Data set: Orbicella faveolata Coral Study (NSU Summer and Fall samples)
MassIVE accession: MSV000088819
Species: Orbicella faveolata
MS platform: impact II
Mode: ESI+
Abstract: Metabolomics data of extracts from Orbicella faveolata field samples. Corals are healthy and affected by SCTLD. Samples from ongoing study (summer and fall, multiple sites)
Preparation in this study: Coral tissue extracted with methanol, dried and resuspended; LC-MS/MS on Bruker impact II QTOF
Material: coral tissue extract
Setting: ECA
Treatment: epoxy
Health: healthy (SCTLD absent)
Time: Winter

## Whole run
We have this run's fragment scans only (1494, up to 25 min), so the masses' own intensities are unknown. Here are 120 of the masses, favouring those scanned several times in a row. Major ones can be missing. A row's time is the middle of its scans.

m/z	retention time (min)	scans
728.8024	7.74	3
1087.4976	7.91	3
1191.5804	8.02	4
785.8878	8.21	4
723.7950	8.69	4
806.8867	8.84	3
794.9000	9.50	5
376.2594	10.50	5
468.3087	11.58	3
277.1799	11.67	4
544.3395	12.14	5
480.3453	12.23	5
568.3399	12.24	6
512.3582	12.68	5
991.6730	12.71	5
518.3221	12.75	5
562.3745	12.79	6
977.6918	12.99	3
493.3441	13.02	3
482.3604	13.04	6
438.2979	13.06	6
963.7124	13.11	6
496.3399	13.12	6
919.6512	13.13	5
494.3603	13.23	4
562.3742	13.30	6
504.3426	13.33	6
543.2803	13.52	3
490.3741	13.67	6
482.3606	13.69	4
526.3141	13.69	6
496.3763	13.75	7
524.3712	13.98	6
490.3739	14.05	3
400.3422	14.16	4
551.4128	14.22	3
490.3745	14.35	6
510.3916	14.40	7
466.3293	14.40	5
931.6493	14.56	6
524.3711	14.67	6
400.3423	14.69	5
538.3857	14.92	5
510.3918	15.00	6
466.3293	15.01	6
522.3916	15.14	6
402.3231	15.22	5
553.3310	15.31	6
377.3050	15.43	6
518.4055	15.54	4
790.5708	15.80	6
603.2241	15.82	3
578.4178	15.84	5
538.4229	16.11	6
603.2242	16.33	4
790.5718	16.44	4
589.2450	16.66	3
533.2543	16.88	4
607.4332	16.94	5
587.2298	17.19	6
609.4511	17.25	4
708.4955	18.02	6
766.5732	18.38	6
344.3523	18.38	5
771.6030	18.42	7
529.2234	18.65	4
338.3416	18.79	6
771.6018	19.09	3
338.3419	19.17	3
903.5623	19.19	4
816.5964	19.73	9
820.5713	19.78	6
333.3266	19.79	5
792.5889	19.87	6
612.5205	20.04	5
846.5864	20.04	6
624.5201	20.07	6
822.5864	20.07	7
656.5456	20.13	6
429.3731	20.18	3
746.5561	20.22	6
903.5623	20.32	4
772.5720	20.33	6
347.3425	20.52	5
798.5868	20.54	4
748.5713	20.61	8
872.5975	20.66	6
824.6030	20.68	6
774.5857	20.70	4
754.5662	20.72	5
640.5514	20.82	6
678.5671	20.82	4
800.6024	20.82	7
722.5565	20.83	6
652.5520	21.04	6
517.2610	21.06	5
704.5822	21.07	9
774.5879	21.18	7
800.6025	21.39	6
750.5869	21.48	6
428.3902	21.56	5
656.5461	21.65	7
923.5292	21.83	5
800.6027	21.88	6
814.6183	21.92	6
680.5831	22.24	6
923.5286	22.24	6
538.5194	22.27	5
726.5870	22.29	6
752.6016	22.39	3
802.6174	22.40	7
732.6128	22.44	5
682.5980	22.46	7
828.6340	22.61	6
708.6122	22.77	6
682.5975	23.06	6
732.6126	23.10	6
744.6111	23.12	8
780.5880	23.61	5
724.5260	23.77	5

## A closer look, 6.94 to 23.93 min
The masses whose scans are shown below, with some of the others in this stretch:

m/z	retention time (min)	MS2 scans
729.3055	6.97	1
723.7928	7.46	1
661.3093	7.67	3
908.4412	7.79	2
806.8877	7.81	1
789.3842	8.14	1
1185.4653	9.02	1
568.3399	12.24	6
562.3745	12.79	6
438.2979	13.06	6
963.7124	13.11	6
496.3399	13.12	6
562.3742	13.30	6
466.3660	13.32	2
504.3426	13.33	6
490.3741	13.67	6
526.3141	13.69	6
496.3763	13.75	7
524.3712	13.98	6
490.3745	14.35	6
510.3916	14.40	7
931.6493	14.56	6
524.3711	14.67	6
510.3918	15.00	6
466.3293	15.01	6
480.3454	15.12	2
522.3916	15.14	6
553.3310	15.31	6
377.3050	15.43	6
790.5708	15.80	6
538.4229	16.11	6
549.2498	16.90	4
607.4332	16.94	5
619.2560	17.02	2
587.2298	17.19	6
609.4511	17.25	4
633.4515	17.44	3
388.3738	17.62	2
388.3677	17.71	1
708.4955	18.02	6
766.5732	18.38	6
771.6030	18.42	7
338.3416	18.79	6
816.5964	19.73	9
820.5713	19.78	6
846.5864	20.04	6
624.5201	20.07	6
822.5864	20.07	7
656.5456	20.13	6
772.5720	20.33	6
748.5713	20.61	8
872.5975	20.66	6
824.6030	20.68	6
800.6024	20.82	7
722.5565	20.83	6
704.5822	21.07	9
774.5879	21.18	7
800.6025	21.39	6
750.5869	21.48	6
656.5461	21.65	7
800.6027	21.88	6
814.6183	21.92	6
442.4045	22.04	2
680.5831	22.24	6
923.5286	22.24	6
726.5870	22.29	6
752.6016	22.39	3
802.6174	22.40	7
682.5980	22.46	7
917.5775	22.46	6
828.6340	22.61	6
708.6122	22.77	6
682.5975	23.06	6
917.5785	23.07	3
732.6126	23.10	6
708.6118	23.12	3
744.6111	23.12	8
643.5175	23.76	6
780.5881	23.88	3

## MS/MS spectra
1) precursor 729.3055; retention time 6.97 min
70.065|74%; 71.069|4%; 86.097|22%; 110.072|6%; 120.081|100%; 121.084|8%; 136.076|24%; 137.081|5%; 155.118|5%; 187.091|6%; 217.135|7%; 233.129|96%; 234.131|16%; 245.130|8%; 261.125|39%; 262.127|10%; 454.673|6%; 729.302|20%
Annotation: Small ions: 136.076 C8H10NO+, 120.081 C8H10N+, 86.097 C5H12N+, 70.065 C4H8N+.

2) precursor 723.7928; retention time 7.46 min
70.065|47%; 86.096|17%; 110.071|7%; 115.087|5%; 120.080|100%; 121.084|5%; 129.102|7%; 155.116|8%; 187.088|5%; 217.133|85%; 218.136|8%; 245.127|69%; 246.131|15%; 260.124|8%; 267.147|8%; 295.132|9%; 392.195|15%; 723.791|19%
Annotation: Small ions: 120.080 C8H10N+, 115.087 C5H11N2O+, 110.071 C5H8N3+, 70.065 C4H8N+.

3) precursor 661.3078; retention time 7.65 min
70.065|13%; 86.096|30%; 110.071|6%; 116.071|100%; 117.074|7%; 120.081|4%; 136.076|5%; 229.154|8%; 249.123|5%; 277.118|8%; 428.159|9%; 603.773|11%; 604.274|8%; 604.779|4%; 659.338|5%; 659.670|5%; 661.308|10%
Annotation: Small ions: 116.071 C5H10NO2+, 110.071 C5H8N3+, 86.096 C5H12N+, 70.065 C4H8N+.

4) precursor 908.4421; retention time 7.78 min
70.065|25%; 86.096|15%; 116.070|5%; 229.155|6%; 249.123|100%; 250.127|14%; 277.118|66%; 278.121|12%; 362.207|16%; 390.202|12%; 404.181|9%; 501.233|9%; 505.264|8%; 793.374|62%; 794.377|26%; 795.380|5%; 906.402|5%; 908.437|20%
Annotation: Small ions: 86.096 C5H12N+, 70.065 C4H8N+.

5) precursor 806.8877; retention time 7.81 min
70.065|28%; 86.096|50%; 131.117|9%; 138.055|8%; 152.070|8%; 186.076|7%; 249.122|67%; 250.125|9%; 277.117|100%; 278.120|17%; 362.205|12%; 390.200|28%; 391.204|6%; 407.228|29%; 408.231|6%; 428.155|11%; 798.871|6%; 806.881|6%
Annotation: Small ions: 138.055 C7H8NO2+, 86.096 C5H12N+, 70.065 C4H8N+.

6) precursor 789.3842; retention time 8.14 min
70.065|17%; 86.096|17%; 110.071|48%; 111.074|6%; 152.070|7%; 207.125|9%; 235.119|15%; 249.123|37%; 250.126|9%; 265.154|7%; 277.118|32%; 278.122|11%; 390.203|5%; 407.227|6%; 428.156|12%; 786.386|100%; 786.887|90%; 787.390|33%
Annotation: Small ions: 110.071 C5H8N3+, 86.096 C5H12N+, 70.065 C4H8N+.

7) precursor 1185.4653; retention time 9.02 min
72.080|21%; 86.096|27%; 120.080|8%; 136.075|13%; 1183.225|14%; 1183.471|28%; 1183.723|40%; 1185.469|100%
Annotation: Small ions: 120.080 C8H10N+, 86.096 C5H12N+, 72.080 C4H10N+.

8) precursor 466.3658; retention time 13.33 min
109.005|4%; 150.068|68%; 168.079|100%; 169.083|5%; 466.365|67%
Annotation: Tentative composition C24H53NO5P+.
Fragment ions:
109.005 C2H6O3P+
168.079 C5H15NO3P+
466.365 precursor

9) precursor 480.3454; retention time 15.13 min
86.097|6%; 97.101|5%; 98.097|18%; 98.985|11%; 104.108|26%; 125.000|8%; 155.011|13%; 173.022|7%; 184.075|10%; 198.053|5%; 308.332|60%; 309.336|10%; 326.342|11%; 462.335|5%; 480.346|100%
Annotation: Likely the lipid LPE O-19:1 (C24H50NO6P, [M+H]+).
Fragment ions:
86.097 C5H12N+
97.101 C7H13+
98.097 C6H12N+
98.985 H4O4P+
104.108 C5H14NO+
125.000 C2H6O4P+
155.011 C3H8O5P+
173.022 C3H10O6P+
198.053 C5H13NO5P+
308.332 C21H42N+
326.342 C21H44NO+
462.335 C24H49NO5P+
480.346 precursor

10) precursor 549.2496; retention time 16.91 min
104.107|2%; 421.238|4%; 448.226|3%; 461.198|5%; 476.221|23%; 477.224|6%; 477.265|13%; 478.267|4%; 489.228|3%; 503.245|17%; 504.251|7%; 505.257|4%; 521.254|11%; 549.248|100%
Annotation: Tentative composition C33H33N4O4+.
Structure candidates for C33H32N4O4 [M+H]+, most likely first:
C=Cc1c(C)c2cc3nc4c5c6[nH]c(cc7nc(cc1[nH]2)C(C)=C7CC)c(C)c6C(=O)OC5(O)C(=O)CCC4C3C, p=0.09
C=CC1=C(C)c2cc3[nH]c(c4c5[nH]c(cc6nc(cc1n2)C(C)=C6CC)c(C)c5C(=O)OC4=O)C(CCC=O)C3C (in silico), p=0.05
not listed, p=0.86
Fragment ions:
104.107 C5H14NO+
476.221 C32H30NO3+
477.265 C31H33N4O+
489.228 C31H29N4O2+
503.245 C32H31N4O2+
521.254 C32H33N4O3+
549.248 precursor

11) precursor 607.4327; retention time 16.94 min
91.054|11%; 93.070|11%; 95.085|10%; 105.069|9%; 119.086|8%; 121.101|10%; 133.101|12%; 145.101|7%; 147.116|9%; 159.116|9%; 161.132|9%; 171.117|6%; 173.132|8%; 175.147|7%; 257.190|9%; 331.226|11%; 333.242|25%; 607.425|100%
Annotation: Ranked ion formulas (unconfirmed): C32H64O8P+, score 0.64; C34H59N2O7+, score 0.27. The first would be C32H63O8P as [M+H]+. Assuming C32H64O8P+: assigned ions: 333.242 C21H33O3+, 331.226 C21H31O3+, 257.190 C18H25O+, 175.147 C13H19+, 173.132 C13H17+, 171.117 C13H15+, 161.132 C12H17+, 159.116 C12H15+, 147.116 C11H15+, 145.101 C11H13+, 133.101 C10H13+, 121.101 C9H13+, 119.086 C9H11+, 105.069 C8H9+, 95.085 C7H11+, 93.070 C7H9+, 91.054 C7H7+.

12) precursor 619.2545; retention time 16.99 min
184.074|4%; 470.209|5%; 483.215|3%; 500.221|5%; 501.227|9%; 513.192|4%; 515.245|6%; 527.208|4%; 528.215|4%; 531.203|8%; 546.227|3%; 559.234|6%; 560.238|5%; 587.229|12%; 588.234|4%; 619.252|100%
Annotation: Precursor loses CH4O to 587.229, C2H4O2 to 559.234.

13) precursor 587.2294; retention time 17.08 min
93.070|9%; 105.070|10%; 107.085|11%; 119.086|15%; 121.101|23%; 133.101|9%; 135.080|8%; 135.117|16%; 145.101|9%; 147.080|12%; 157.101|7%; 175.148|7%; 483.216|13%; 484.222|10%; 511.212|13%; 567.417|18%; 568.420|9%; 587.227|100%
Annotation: Tentative composition C35H31N4O5+. This scan alone may not settle the call.
Structure candidates for C35H30N4O5 [M+H]+, most likely first:
C=CC1=C(C)c2cc3[nH]c(c(C=CC(=O)O)c3C)c3c4nc(cc5[nH]c(cc1n2)c(C)c5C=C)C(C)=C4C(=O)C3C(=O)OC, p=0.27
not listed, p=0.73
Fragment ions:
93.070 C7H9+
105.070 C8H9+
107.085 C8H11+
119.086 C9H11+
121.101 C9H13+
133.101 C10H13+
135.080 C9H11O+
135.117 C10H15+
145.101 C11H13+
147.080 C10H11O+
157.101 C12H13+
175.148 C13H19+
511.212 C33H27N4O2+
587.227 precursor

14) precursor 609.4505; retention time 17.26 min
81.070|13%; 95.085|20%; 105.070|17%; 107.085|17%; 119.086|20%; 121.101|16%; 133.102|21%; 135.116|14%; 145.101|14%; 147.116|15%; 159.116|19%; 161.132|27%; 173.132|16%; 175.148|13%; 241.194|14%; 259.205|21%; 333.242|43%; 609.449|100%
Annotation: Tentative composition C39H61O5+.
Fragment ions:
81.070 C6H9+
95.085 C7H11+
105.070 C8H9+
107.085 C8H11+
119.086 C9H11+
121.101 C9H13+
133.102 C10H13+
135.116 C10H15+
145.101 C11H13+
147.116 C11H15+
159.116 C12H15+
161.132 C12H17+
173.132 C13H17+
175.148 C13H19+
241.194 C18H25+
259.205 C18H27O+
333.242 C21H33O3+
609.449 precursor

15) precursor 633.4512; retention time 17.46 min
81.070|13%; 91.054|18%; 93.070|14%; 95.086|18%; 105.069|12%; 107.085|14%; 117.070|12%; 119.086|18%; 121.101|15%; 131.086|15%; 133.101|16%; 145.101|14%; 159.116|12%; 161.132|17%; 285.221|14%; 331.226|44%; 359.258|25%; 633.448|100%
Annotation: Tentative composition C41H61O5+.
Fragment ions:
81.070 C6H9+
91.054 C7H7+
93.070 C7H9+
95.086 C7H11+
105.069 C8H9+
107.085 C8H11+
117.070 C9H9+
119.086 C9H11+
121.101 C9H13+
131.086 C10H11+
133.101 C10H13+
145.101 C11H13+
159.116 C12H15+
161.132 C12H17+
285.221 C20H29O+
331.226 C21H31O3+
359.258 C23H35O3+
633.448 precursor

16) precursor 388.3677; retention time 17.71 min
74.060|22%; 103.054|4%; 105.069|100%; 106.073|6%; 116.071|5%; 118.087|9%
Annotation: Small ions: 118.087 C5H12NO2+, 116.071 C5H10NO2+, 105.069 C8H9+, 74.060 C3H8NO+. Ranked ion formulas (unconfirmed): C25H46N3+, score 0.24.

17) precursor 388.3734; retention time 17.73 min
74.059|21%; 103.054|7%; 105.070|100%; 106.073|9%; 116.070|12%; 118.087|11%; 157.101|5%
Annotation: Small ions: 157.101 C12H13+, 118.087 C5H12NO2+, 105.070 C8H9+, 103.054 C8H7+, 74.059 C3H8NO+.

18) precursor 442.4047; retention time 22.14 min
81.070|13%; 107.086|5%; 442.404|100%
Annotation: Tentative composition C30H52NO+. This scan alone may not settle the call.
Fragment ions:
81.070 C6H9+
107.086 C8H11+
442.404 precursor

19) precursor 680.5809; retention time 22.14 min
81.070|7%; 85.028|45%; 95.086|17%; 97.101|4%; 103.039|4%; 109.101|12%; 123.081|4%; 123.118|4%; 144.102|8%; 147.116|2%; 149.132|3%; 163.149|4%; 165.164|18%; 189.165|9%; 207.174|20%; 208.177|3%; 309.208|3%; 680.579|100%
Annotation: Tentative composition C41H78NO6+. This spectrum alone may not be enough to confirm it.
Fragment ions:
81.070 C6H9+
85.028 C4H5O2+
95.086 C7H11+
97.101 C7H13+
103.039 C4H7O3+
109.101 C8H13+
123.081 C8H11O+
147.116 C11H15+
149.132 C11H17+
163.149 C12H19+
165.164 C12H21+
189.165 C14H21+
207.174 C14H23O+
680.579 precursor

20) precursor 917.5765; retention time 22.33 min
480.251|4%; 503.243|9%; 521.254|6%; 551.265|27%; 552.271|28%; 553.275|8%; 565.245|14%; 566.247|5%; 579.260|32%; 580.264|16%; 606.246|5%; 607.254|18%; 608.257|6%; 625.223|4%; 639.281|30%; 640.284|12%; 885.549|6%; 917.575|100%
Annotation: Likely formula C56H76N4O7 ([M+H]+, ion C56H77N4O7+). Class: Tetrapyrroles and derivatives. This scan alone may not settle the call.
Structure candidates for C56H76N4O7 [M+H]+, most likely first:
C=Cc1c(C)c2cc3nc(c4c5nc(cc6[nH]c(cc1[nH]2)c(C)c6CC)C(C)=C5C(=O)OC4(OC)C(=O)OC)C(CCC(=O)OCC=C(C)CCCC(C)CCCC(C)CCCC(C)C)C3C, p=0.29
C=Cc1c2[nH]c(c1C)C=C1N=C(C(=C(O)C(=O)OC)C3=NC(=CC4=NC(=C2)C(C)=C4CC)C(C)=C3C(=O)OC)C(CCC(=O)OCC=C(C)CCCC(C)CCCC(C)CCCC(C)C)C1C, p=0.20
not listed, p=0.51
Fragment ions:
551.265 C33H35N4O4+
552.271 C30H38N3O7+
565.245 C33H33N4O5+
579.260 C34H35N4O5+
607.254 C35H35N4O6+
639.281 C36H39N4O7+
885.549 C55H73N4O6+
917.575 precursor

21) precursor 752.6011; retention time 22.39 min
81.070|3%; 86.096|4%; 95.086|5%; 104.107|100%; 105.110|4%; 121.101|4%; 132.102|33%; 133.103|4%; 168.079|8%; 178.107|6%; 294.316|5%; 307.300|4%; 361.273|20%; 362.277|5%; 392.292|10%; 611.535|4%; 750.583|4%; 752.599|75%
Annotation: Tentative composition C44H82NO8+.
Fragment ions:
86.096 C5H12N+
95.086 C7H11+
104.107 C5H14NO+
132.102 C6H14NO2+
178.107 C7H16NO4+
294.316 C20H40N+
361.273 C23H37O3+
752.599 precursor

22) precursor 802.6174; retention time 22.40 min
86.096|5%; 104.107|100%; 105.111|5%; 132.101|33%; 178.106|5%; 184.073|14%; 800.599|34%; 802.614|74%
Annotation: Small ions: 104.107 C5H14NO+, 86.096 C5H12N+.

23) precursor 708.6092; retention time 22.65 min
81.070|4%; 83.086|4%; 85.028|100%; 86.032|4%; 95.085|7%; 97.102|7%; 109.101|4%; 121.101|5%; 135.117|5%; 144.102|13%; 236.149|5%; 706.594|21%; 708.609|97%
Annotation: Small ions: 144.102 C7H14NO2+, 135.117 C10H15+, 97.102 C7H13+, 95.085 C7H11+, 85.028 C4H5O2+. Ranked ion formulas (unconfirmed): C38H82N3O8+, score 0.14.

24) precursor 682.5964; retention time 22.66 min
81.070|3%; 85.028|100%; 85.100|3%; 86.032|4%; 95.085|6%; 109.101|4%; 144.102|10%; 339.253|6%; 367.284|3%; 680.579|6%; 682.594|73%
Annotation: Ranked ion formulas (unconfirmed): C41H80NO6+, score 0.62. Assuming C41H80NO6+: assigned ions: 339.253 C20H35O4+, 109.101 C8H13+, 95.085 C7H11+, 85.028 C4H5O2+.

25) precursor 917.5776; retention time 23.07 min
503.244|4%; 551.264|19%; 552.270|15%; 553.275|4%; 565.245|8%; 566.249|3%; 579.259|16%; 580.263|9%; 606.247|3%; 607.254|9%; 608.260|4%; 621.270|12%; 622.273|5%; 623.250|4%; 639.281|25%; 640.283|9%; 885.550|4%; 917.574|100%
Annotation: Likely formula C56H76N4O7 ([M+H]+, ion C56H77N4O7+). Class: Tetrapyrroles and derivatives. This scan alone may not settle the call.
Structure candidates for C56H76N4O7 [M+H]+, most likely first:
C=Cc1c(C)c2cc3nc(c4c5nc(cc6[nH]c(cc1[nH]2)c(C)c6CC)C(C)=C5C(=O)OC4(OC)C(=O)OC)C(CCC(=O)OCC=C(C)CCCC(C)CCCC(C)CCCC(C)C)C3C, p=0.29
C=Cc1c2[nH]c(c1C)C=C1N=C(C(=C(O)C(=O)OC)C3=NC(=CC4=NC(=C2)C(C)=C4CC)C(C)=C3C(=O)OC)C(CCC(=O)OCC=C(C)CCCC(C)CCCC(C)CCCC(C)C)C1C, p=0.20
not listed, p=0.51
Fragment ions:
551.264 C33H35N4O4+
552.270 C30H38N3O7+
565.245 C33H33N4O5+
579.259 C34H35N4O5+
607.254 C35H35N4O6+
621.270 C36H37N4O6+
623.250 C35H35N4O7+
639.281 C36H39N4O7+
885.550 C55H73N4O6+
917.574 precursor

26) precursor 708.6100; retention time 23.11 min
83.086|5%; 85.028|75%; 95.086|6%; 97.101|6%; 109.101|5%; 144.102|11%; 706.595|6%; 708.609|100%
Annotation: Small ions: 144.102 C7H14NO2+, 109.101 C8H13+, 97.101 C7H13+, 95.086 C7H11+, 85.028 C4H5O2+, 83.086 C6H11+.

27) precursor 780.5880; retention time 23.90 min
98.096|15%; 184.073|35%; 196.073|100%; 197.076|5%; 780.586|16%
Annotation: Tentative composition C45H83NO7P+.
Fragment ions:
98.096 C6H12N+
196.073 C6H15NO4P+
780.586 precursor

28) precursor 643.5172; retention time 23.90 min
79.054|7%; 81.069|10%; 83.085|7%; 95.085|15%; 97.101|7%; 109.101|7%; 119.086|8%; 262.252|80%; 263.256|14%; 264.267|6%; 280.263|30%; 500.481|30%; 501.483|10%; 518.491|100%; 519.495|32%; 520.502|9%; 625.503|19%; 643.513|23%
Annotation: Likely formula C36H71N2O5P ([M+H]+, ion C36H72N2O5P+).

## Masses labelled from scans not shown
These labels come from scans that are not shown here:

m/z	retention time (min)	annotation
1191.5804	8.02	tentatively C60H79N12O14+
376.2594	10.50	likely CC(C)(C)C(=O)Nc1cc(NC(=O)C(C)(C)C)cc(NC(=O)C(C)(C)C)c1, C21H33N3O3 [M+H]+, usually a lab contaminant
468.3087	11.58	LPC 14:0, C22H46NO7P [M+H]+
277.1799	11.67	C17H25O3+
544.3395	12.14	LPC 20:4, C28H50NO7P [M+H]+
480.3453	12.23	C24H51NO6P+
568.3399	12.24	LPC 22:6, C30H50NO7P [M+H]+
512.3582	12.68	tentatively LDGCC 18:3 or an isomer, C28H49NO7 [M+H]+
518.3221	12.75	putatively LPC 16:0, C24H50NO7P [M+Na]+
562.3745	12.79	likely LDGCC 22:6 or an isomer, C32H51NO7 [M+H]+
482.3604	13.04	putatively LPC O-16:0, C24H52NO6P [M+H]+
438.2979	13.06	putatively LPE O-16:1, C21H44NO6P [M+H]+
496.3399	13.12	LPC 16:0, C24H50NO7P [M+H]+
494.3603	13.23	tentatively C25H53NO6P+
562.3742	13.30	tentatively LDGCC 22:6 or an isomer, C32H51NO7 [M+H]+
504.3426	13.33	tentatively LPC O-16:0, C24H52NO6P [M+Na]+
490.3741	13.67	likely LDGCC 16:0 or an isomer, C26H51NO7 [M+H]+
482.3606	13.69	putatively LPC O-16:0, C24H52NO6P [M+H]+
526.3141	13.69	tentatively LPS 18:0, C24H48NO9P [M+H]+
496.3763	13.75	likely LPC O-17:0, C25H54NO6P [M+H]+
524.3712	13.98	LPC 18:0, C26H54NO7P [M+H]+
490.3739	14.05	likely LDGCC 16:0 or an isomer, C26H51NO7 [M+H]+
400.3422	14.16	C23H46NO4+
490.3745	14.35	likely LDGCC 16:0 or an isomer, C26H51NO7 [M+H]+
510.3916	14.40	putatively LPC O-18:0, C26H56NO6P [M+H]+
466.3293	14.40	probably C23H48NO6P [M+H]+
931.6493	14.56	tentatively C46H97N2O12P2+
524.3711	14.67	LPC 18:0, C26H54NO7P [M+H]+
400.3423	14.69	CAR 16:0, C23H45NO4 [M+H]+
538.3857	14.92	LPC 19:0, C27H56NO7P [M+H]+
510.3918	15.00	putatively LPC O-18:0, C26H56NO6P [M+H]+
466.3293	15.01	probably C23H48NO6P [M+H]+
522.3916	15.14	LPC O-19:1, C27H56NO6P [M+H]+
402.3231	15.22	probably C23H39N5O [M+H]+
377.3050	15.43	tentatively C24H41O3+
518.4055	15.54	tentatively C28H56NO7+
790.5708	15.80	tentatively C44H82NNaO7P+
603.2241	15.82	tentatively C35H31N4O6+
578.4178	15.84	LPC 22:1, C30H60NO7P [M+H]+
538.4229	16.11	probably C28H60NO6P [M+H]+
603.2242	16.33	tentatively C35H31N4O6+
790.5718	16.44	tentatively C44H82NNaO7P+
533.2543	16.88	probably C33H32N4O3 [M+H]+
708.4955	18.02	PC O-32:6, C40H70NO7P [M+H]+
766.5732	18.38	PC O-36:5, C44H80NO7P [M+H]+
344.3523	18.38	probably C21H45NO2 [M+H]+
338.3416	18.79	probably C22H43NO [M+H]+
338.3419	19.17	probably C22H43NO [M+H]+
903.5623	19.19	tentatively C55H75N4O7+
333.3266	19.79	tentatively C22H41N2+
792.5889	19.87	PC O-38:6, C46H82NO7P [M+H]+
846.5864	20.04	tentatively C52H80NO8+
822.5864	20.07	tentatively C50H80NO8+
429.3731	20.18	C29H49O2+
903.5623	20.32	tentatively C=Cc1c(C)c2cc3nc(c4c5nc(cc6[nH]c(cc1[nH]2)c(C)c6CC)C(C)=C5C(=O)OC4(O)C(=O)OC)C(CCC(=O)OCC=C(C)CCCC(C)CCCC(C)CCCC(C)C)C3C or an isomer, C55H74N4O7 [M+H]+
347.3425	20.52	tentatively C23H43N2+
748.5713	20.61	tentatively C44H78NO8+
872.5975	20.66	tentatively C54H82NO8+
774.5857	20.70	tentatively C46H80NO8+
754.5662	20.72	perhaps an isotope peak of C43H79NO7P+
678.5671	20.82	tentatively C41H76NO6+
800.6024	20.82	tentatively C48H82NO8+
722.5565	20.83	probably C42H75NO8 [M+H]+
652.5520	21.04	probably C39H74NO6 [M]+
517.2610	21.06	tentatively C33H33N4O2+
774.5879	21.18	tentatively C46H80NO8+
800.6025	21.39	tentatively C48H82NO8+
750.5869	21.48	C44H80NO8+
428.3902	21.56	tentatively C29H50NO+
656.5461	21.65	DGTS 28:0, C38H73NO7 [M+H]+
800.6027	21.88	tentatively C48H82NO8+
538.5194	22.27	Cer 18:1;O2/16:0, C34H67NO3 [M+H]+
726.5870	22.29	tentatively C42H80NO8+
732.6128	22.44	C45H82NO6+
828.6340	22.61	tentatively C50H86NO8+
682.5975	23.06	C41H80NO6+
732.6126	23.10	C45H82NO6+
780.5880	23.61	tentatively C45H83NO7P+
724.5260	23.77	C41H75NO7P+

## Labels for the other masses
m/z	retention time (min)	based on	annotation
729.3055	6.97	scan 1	unassigned
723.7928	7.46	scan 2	unassigned
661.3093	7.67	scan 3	unassigned
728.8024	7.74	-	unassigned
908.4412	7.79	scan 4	unassigned
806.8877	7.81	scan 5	unassigned
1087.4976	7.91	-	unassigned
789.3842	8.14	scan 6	unassigned
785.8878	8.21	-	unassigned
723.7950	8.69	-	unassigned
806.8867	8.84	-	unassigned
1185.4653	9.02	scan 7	unassigned
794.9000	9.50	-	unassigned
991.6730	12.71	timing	probably [2M+H]+ of the molecule that gives 518.3221 (putatively LPC 16:0)
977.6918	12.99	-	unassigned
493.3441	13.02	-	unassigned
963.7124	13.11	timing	probably [2M+H]+ of the molecule that gives 482.3604 (putatively LPC O-16:0)
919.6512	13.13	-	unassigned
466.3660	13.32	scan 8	tentatively C24H53NO5P+
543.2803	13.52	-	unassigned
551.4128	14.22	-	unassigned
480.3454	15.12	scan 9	likely LPE O-19:1, C24H50NO6P [M+H]+
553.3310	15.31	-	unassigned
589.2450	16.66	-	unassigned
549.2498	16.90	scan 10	tentatively C33H33N4O4+
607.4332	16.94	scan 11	unassigned
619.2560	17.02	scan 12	unassigned
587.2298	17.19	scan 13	tentatively C35H31N4O5+
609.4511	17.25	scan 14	tentatively C39H61O5+
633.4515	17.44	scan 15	tentatively C41H61O5+
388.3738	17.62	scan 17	unassigned
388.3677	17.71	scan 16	unassigned
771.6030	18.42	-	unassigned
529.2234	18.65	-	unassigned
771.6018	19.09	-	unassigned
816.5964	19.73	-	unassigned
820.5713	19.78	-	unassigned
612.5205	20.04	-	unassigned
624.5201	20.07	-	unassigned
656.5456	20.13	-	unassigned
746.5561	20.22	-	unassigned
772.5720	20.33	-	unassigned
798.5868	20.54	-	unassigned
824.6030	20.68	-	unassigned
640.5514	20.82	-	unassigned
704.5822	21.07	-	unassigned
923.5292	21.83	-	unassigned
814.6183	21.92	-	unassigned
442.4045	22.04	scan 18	tentatively C30H52NO+
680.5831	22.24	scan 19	tentatively C41H78NO6+
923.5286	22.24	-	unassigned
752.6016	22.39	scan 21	tentatively C44H82NO8+
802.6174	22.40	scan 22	unassigned
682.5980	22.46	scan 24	unassigned
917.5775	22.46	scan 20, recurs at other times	probably C56H76N4O7 [M+H]+ (perhaps background, or a peak's tail)
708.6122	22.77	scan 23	unassigned
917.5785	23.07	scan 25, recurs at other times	probably C56H76N4O7 [M+H]+ (perhaps background, or a peak's tail)
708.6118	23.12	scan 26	unassigned
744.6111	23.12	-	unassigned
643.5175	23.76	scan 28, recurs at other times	probably C36H71N2O5P [M+H]+ (perhaps background, or a peak's tail)
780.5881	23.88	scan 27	tentatively C45H83NO7P+

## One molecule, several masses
- At 12.75 min, 2 masses probably come from one molecule, putatively LPC 16:0 (C24H50NO7P): 518.3221 [M+Na]+ and 991.6730 [2M+H]+.
- At 13.04 min, 2 masses probably come from one molecule, putatively LPC O-16:0 (C24H52NO6P): 482.3604 [M+H]+ and 963.7124 [2M+H]+.